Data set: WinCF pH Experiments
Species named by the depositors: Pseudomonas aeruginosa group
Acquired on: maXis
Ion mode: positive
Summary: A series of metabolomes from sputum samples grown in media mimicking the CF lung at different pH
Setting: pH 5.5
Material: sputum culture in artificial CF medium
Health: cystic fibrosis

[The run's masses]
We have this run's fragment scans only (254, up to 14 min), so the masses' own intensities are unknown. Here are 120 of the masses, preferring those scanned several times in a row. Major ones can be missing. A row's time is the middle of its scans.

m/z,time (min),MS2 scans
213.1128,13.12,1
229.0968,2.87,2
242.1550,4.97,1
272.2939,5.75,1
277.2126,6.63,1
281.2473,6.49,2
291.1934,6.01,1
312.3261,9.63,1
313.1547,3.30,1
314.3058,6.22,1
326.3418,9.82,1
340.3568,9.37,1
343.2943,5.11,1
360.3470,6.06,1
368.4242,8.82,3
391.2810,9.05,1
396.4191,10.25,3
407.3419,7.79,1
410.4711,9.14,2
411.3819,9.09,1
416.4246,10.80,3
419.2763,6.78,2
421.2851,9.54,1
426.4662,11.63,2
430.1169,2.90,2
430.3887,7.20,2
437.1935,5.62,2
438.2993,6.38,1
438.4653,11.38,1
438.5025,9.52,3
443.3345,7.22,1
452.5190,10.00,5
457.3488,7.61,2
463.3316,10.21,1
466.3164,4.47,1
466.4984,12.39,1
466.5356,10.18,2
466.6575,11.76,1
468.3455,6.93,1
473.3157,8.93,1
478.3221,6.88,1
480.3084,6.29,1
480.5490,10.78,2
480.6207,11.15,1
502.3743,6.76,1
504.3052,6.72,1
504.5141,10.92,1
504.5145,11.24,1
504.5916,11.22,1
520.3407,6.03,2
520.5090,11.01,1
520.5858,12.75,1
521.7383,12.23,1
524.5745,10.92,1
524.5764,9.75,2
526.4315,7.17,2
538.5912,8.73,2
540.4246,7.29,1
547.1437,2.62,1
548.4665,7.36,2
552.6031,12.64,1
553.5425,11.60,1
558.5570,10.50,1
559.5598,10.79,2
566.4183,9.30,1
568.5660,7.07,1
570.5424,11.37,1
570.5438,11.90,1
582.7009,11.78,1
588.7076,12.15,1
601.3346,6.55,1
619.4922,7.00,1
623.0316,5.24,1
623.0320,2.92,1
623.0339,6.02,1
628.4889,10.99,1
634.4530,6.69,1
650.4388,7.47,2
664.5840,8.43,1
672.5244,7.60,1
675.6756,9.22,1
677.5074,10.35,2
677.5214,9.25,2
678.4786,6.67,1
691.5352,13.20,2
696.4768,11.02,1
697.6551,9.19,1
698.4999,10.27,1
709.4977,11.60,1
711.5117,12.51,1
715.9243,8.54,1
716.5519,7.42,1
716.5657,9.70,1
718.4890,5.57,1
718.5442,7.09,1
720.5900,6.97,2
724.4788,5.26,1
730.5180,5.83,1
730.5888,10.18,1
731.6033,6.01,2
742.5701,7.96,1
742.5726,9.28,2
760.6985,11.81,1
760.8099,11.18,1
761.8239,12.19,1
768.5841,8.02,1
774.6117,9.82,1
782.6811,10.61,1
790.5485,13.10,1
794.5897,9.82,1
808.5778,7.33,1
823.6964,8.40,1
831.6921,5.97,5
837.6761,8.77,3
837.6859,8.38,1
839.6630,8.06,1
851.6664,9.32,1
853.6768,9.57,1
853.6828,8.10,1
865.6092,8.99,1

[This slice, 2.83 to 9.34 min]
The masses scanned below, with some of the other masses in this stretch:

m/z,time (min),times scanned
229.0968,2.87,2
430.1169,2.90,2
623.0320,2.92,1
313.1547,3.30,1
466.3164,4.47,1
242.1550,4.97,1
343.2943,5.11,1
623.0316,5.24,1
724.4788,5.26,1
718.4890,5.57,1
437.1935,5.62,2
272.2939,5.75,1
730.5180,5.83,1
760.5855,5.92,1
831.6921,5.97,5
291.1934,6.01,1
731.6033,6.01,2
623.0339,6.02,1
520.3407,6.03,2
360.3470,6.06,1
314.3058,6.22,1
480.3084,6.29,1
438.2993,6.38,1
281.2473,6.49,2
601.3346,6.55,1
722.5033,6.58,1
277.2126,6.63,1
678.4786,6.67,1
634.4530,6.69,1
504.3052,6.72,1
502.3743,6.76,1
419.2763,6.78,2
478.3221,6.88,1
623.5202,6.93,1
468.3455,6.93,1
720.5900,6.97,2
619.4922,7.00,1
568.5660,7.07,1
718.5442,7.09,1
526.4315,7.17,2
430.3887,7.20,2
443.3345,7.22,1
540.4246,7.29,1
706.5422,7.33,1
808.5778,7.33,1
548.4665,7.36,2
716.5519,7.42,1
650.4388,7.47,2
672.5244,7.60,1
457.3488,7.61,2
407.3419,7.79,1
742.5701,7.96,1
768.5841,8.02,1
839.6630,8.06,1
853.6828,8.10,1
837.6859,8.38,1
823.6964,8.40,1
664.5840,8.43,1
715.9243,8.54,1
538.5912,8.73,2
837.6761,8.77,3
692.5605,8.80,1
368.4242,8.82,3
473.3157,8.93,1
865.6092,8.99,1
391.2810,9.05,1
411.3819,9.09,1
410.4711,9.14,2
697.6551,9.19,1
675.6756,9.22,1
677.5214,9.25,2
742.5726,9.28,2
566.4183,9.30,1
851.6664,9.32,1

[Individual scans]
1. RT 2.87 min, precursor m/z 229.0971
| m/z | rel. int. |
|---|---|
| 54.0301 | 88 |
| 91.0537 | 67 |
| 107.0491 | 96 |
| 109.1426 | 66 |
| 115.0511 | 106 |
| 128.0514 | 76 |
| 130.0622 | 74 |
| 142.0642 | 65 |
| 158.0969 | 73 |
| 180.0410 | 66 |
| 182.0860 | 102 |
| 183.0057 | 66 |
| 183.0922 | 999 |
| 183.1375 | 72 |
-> Mass differences fit CH2O2 to 183.0922. Likely formula C13H12N2O2 ([M+H]+, ion C13H13N2O2+). (p = 0.88).
Possible structures for C13H12N2O2 [M+H]+ (probability):
1,4,5,10-tetrahydrophenazine-1-carboxylic acid, O=C(O)C1C=CCC2=C1Nc1ccccc1N2 (9%)
1,4,10,10a-tetrahydrophenazine-1-carboxylic acid, O=C(O)C1C=CCC2=Nc3ccccc3NC21 (6%)
CC1=NC(C(=O)O)Cc2c1[nH]c1ccccc21 (4%)
none of these (81%)

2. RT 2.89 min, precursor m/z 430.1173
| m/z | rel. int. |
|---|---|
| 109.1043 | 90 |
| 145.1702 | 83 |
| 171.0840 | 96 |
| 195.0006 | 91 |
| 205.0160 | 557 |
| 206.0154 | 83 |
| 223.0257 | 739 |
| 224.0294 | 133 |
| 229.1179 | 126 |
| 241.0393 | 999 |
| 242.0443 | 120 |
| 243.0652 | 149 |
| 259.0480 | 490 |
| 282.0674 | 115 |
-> By mass alone: 145.1702 C8H21N2+.

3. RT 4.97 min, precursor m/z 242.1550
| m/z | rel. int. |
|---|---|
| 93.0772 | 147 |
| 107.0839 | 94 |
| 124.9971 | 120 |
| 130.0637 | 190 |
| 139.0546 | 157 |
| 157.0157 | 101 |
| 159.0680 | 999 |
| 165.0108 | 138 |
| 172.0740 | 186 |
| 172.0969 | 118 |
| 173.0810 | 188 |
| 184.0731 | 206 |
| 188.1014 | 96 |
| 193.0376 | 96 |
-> Composition C16H20NO+; not identified further.

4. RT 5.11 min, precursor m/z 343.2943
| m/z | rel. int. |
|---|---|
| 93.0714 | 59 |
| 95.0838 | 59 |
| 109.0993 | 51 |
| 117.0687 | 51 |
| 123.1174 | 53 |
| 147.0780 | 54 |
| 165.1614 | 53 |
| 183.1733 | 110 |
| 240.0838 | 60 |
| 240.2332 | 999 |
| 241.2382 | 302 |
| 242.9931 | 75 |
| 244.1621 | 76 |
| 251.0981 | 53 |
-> Composition C19H39N2O3+; not identified further. (p = 0.96)

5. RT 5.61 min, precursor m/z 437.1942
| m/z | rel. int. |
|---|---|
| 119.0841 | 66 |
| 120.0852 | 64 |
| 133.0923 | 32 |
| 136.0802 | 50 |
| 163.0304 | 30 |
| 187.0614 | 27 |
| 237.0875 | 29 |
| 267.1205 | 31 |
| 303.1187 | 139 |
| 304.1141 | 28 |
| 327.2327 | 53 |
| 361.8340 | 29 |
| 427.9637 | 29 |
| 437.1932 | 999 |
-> Tentative composition C24H30NaO6+.

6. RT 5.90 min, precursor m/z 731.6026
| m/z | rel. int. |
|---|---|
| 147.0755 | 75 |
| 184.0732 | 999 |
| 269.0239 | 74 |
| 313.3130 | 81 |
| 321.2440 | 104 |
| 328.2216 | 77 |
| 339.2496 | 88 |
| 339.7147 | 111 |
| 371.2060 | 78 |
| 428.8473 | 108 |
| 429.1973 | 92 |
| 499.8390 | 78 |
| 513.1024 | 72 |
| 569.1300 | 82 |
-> SM 36:1;O2, C41H83N2O6P, [M+H]+; sphingomyelin by its class-specific fragments. Sum composition; the individual chains are not resolved.

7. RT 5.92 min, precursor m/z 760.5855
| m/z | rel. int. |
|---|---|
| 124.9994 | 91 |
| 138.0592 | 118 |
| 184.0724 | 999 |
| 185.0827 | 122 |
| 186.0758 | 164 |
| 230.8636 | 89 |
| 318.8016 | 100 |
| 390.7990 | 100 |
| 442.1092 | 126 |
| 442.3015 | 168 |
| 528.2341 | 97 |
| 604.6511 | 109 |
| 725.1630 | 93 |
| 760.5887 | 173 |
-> Level 3: PC 34:1 | C42H82NO8P | [M+H]+.

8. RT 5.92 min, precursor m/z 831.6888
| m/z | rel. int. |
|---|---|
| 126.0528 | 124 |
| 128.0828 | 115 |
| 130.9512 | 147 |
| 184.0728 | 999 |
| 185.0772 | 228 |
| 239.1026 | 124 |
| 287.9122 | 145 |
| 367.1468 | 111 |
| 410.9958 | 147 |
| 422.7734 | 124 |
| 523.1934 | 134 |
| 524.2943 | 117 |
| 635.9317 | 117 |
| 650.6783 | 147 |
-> Tentative composition C47H96N2O7P+. A better scan would help confirm this.

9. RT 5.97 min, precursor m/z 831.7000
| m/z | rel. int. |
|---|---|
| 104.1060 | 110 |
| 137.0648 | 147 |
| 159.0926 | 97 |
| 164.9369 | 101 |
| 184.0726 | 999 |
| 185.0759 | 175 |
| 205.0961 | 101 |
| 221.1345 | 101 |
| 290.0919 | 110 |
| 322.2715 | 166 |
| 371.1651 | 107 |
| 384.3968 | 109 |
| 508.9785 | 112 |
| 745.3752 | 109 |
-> Tentative composition C47H96N2O7P+. A better scan would help confirm this. (p = 0.71)

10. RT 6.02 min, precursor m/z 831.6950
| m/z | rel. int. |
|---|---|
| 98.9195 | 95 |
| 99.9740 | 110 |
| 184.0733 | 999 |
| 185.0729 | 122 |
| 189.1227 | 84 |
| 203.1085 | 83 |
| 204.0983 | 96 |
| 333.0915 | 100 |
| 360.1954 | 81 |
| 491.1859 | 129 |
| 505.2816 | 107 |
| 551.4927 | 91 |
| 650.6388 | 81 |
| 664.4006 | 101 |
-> Tentatively the lipid SM 42:0;O4 (C47H97N2O8P, [M+H-H2O]+). (p = 0.64)

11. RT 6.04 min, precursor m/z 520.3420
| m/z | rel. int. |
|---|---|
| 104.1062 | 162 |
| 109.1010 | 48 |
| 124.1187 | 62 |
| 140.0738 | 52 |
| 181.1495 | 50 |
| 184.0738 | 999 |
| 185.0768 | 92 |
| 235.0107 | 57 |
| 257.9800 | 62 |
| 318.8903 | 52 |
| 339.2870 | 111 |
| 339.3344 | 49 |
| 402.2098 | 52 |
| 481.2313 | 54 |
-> Level 3: LPC 18:2 | C26H50NO7P | [M+H]+.

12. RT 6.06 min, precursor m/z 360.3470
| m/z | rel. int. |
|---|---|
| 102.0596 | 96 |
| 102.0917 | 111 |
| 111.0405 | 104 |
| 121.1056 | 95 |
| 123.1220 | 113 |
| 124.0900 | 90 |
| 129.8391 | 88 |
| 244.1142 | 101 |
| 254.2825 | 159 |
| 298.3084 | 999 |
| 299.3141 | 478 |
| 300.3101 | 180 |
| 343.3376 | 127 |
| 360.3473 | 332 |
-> Composition C21H46NO3+; not identified further. (p = 0.94)

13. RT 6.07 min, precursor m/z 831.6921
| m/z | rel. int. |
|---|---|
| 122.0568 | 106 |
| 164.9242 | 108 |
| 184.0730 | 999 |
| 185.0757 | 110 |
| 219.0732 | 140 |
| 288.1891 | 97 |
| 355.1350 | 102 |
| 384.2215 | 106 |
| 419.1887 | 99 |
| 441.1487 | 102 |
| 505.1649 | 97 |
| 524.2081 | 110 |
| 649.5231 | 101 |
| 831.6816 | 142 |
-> Tentative composition C47H96N2O7P+. A better scan would help confirm this. (p = 0.72)

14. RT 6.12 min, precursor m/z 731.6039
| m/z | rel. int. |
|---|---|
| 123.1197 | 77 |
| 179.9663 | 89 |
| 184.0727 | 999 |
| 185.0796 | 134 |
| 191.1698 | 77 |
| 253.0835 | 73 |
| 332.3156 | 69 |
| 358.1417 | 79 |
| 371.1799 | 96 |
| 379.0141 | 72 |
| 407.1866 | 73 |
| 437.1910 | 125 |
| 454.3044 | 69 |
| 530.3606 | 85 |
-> SM 36:1;O2, C41H83N2O6P, [M+H]+; sphingomyelin by its class-specific fragments.

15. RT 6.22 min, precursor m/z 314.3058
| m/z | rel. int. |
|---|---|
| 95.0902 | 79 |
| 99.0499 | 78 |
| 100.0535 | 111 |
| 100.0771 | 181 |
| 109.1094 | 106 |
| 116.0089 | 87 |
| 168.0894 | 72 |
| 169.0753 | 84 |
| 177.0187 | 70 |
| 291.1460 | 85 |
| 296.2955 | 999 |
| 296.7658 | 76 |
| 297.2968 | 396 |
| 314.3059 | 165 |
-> Composition C19H40NO2+; not identified further. (p = 0.94)

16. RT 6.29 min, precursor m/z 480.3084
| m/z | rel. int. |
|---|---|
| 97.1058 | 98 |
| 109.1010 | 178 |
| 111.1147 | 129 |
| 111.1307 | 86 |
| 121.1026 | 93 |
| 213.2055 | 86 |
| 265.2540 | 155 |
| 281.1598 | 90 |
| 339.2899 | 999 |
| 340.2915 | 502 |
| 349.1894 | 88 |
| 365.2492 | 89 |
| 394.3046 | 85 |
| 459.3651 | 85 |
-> LPE 18:1, C23H46NO7P, [M+H]+; lysophosphatidylethanolamine by its class-specific fragments.

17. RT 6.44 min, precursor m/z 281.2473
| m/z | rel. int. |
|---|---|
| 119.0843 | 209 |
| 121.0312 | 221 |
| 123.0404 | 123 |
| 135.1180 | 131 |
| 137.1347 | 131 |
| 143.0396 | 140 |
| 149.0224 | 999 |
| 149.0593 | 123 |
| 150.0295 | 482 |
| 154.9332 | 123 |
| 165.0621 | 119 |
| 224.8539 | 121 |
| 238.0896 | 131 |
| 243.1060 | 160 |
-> Tentative composition C18H33O2+. Much of the strong signal is not assigned to this ion.

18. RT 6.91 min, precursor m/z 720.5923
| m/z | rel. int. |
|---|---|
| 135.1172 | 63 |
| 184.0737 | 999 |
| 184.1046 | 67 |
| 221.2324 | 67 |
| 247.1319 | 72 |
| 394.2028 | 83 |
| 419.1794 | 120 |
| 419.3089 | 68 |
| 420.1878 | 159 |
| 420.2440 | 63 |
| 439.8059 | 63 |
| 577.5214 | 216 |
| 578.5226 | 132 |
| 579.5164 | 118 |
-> [M+H]+ of PC O-32:0, C40H82NO7P (rule-based lipid annotation).

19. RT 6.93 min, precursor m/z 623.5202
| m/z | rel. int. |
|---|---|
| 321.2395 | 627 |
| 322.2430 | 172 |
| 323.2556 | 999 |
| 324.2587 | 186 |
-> Composition C36H72NaO6+; not identified further. (p = 0.94) Class: Fatty Acyls.

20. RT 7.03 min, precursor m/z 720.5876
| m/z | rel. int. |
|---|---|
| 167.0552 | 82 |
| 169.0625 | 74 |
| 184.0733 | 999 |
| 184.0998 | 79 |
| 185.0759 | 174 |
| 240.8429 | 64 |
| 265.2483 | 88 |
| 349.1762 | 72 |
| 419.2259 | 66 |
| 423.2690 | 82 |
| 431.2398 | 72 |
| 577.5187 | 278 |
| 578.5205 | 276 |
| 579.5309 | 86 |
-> [M+H]+ of PC O-32:0, C40H82NO7P (rule-based lipid annotation). Sum composition; the individual chains are not resolved.

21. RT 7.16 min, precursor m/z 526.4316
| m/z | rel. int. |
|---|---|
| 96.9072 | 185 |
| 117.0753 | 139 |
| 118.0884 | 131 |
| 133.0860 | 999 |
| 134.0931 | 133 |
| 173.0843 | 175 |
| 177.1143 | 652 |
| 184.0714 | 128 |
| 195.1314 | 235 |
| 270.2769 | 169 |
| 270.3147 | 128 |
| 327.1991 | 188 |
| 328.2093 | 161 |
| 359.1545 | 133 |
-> Composition C27H60NO8+; not identified further. A better scan would help confirm this.

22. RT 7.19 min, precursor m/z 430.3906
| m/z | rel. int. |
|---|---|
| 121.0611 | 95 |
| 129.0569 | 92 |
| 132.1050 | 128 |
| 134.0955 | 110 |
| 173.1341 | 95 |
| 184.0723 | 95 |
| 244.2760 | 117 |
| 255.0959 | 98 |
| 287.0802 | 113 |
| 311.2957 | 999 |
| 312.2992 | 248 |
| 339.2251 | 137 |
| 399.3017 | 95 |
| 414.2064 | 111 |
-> Tentative composition C25H52NO4+. A better scan would help confirm this. (p = 0.80)

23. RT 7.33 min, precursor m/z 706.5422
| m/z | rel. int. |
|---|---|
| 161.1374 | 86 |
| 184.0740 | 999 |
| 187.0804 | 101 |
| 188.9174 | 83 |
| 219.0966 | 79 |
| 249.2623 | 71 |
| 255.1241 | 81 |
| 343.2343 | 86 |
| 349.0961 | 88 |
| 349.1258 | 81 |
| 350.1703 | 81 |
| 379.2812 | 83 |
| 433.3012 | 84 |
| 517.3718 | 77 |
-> Lipid: PC 30:0 (C38H76NO8P, [M+H]+). Only the total of carbons and double bonds is known.

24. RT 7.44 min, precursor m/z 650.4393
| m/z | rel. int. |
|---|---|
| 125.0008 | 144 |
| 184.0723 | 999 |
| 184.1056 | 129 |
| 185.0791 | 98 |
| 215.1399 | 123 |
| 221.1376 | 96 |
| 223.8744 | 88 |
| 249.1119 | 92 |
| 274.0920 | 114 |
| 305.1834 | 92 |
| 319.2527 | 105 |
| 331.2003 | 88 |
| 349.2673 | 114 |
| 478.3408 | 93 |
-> Probably PC 25:1;O, C33H64NO9P, as [M+H]+. (p = 0.74)

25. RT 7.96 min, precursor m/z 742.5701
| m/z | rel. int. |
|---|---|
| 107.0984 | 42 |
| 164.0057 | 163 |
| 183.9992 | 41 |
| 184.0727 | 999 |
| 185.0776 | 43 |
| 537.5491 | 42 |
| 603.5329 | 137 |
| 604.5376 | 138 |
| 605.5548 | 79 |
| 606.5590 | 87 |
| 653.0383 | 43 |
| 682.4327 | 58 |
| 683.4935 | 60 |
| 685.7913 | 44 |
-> Lipid: PC O-34:3 (C42H80NO7P, [M+H]+). Only the total of carbons and double bonds is known.

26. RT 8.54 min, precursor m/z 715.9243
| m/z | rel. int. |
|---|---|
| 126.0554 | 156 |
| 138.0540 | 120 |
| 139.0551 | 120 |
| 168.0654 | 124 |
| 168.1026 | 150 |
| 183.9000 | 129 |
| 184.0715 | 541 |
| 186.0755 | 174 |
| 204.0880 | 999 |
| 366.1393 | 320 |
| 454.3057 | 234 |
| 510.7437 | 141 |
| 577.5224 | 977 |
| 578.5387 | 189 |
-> By mass alone: 168.1026 C9H14NO2+, 139.0551 C11H7+, 126.0554 C6H8NO2+.

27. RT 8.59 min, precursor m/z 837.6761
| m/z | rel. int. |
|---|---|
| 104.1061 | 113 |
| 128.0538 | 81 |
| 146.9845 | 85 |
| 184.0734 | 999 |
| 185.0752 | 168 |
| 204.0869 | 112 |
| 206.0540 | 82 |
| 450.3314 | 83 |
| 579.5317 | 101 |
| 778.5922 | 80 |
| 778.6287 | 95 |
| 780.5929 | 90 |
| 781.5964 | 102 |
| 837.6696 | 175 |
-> By mass alone: 104.1061 C5H14NO+.

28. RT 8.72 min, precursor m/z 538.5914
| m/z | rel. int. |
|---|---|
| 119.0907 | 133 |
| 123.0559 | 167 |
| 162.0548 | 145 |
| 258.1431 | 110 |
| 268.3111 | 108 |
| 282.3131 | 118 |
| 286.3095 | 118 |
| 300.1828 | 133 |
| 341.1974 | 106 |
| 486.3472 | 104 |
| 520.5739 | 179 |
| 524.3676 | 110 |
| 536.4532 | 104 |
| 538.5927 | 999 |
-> Tentative composition C36H76NO+. A better scan would help confirm this.

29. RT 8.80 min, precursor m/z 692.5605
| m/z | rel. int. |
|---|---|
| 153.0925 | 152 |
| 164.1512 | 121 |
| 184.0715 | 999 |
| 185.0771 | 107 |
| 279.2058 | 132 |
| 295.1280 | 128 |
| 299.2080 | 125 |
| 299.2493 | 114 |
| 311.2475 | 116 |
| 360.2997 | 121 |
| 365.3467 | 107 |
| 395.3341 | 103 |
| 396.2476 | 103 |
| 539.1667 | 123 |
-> ether phosphatidylcholine; PC O-30:0; C38H78NO7P; [M+H]+. Only the total of carbons and double bonds is known.

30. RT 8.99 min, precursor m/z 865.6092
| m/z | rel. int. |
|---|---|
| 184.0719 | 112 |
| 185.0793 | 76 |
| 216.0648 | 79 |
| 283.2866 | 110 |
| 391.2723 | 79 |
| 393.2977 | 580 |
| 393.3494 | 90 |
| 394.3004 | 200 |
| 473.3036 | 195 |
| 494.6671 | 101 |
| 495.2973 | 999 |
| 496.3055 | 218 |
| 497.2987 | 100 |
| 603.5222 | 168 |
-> Tentative composition C48H86N2O9P+. (p = 0.57)

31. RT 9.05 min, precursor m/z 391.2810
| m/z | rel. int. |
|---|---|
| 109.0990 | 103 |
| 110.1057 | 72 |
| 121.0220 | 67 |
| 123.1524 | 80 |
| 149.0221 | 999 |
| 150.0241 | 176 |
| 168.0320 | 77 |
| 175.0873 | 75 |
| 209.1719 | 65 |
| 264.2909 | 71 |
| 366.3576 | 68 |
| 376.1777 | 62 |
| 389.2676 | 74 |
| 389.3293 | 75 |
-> Tentative composition C22H40NaO4+.

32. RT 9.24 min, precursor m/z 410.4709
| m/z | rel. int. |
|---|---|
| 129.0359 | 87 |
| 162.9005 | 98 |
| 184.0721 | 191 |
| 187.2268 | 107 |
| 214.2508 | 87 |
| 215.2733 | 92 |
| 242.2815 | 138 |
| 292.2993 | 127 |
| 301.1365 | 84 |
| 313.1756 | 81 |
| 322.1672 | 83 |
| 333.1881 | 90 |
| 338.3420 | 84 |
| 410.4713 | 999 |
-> No annotation.

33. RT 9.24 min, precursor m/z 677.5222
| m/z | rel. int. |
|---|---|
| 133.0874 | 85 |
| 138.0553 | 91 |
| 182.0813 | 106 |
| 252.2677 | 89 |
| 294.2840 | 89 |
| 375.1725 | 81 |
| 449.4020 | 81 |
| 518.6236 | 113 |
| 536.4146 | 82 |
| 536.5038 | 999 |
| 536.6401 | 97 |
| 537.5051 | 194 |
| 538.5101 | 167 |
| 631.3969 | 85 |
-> Mass differences fit C2H8NO4P to 536.5038. Tentative composition C36H74N2O7P+. (p = 0.57)

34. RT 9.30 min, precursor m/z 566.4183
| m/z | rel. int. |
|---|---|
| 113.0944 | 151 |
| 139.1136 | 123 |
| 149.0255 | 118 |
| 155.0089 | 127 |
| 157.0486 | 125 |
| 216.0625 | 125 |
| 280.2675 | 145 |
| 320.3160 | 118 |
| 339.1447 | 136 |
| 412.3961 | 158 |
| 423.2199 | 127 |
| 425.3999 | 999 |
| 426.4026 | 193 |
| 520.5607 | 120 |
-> Lipid: LPE 24:0 (C29H60NO7P, [M+H]+). The spectrum gives chain length, not branching or attachment site.

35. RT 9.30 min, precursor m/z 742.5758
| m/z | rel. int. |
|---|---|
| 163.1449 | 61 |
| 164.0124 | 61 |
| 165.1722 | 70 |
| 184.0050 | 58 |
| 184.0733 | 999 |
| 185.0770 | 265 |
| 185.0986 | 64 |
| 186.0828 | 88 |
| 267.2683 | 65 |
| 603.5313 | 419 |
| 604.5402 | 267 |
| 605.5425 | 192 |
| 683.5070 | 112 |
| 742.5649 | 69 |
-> Probably PC O-34:3, C42H80NO7P, as [M+H]+. (p = 0.74)

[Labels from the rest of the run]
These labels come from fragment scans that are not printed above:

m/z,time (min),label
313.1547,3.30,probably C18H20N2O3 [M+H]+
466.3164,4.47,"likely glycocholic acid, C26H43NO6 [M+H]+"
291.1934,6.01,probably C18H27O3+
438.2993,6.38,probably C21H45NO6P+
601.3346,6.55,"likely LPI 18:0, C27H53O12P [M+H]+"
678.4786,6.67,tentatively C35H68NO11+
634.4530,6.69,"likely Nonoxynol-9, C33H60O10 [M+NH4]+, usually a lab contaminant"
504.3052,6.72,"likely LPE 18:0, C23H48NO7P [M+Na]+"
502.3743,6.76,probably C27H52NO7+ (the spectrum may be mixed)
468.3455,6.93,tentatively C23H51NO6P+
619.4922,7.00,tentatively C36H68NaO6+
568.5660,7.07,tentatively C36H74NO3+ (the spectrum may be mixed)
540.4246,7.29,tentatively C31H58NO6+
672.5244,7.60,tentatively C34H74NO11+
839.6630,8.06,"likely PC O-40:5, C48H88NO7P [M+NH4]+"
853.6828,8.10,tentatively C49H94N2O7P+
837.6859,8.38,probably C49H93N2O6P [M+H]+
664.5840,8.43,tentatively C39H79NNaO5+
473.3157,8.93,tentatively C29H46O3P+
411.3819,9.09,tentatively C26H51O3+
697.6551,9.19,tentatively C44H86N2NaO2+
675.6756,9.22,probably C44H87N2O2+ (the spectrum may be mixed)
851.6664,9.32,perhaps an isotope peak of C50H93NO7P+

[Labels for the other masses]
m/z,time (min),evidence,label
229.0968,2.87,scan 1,probably C13H12N2O2 [M+H]+
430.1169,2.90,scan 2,no label
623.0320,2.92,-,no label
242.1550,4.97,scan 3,probably C16H20NO+
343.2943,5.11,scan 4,C19H39N2O3+
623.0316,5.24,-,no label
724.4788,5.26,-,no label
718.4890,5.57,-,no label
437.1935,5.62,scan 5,tentatively C24H30NaO6+
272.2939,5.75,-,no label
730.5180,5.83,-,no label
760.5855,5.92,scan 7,"PC 34:1, C42H82NO8P [M+H]+"
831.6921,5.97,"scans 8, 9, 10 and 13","tentatively SM 42:0;O4, C47H97N2O8P [M+H-H2O]+"
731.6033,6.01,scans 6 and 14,"SM 36:1;O2, C41H83N2O6P [M+H]+"
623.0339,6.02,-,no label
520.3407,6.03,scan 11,"LPC 18:2, C26H50NO7P [M+H]+"
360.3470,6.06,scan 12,C21H46NO3+
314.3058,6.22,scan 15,C19H40NO2+
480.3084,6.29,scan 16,"LPE 18:1, C23H46NO7P [M+H]+"
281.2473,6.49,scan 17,tentatively C18H33O2+ (the spectrum may be mixed)
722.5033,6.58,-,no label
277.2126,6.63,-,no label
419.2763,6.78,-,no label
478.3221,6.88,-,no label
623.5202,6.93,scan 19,C36H72NaO6+
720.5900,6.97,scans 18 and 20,"PC O-32:0, C40H82NO7P [M+H]+"
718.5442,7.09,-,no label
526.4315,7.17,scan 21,probably C27H60NO8+
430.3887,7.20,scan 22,tentatively C25H52NO4+
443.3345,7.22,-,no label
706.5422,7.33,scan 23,"PC 30:0, C38H76NO8P [M+H]+"
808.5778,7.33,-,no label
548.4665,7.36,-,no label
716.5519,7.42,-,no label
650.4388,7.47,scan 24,"likely PC 25:1;O, C33H64NO9P [M+H]+"
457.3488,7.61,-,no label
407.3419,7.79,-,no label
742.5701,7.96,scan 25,"PC O-34:3, C42H80NO7P [M+H]+"
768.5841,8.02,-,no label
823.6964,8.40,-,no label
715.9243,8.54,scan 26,no label
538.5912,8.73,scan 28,tentatively C36H76NO+
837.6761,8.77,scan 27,no label
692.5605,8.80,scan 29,"PC O-30:0, C38H78NO7P [M+H]+"
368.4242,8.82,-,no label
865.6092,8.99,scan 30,tentatively C48H86N2O9P+
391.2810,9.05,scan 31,tentatively C22H40NaO4+
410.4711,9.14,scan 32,no label
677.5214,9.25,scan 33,tentatively C36H74N2O7P+
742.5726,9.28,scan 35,"likely PC O-34:3, C42H80NO7P [M+H]+"
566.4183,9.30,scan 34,"LPE 24:0, C29H60NO7P [M+H]+"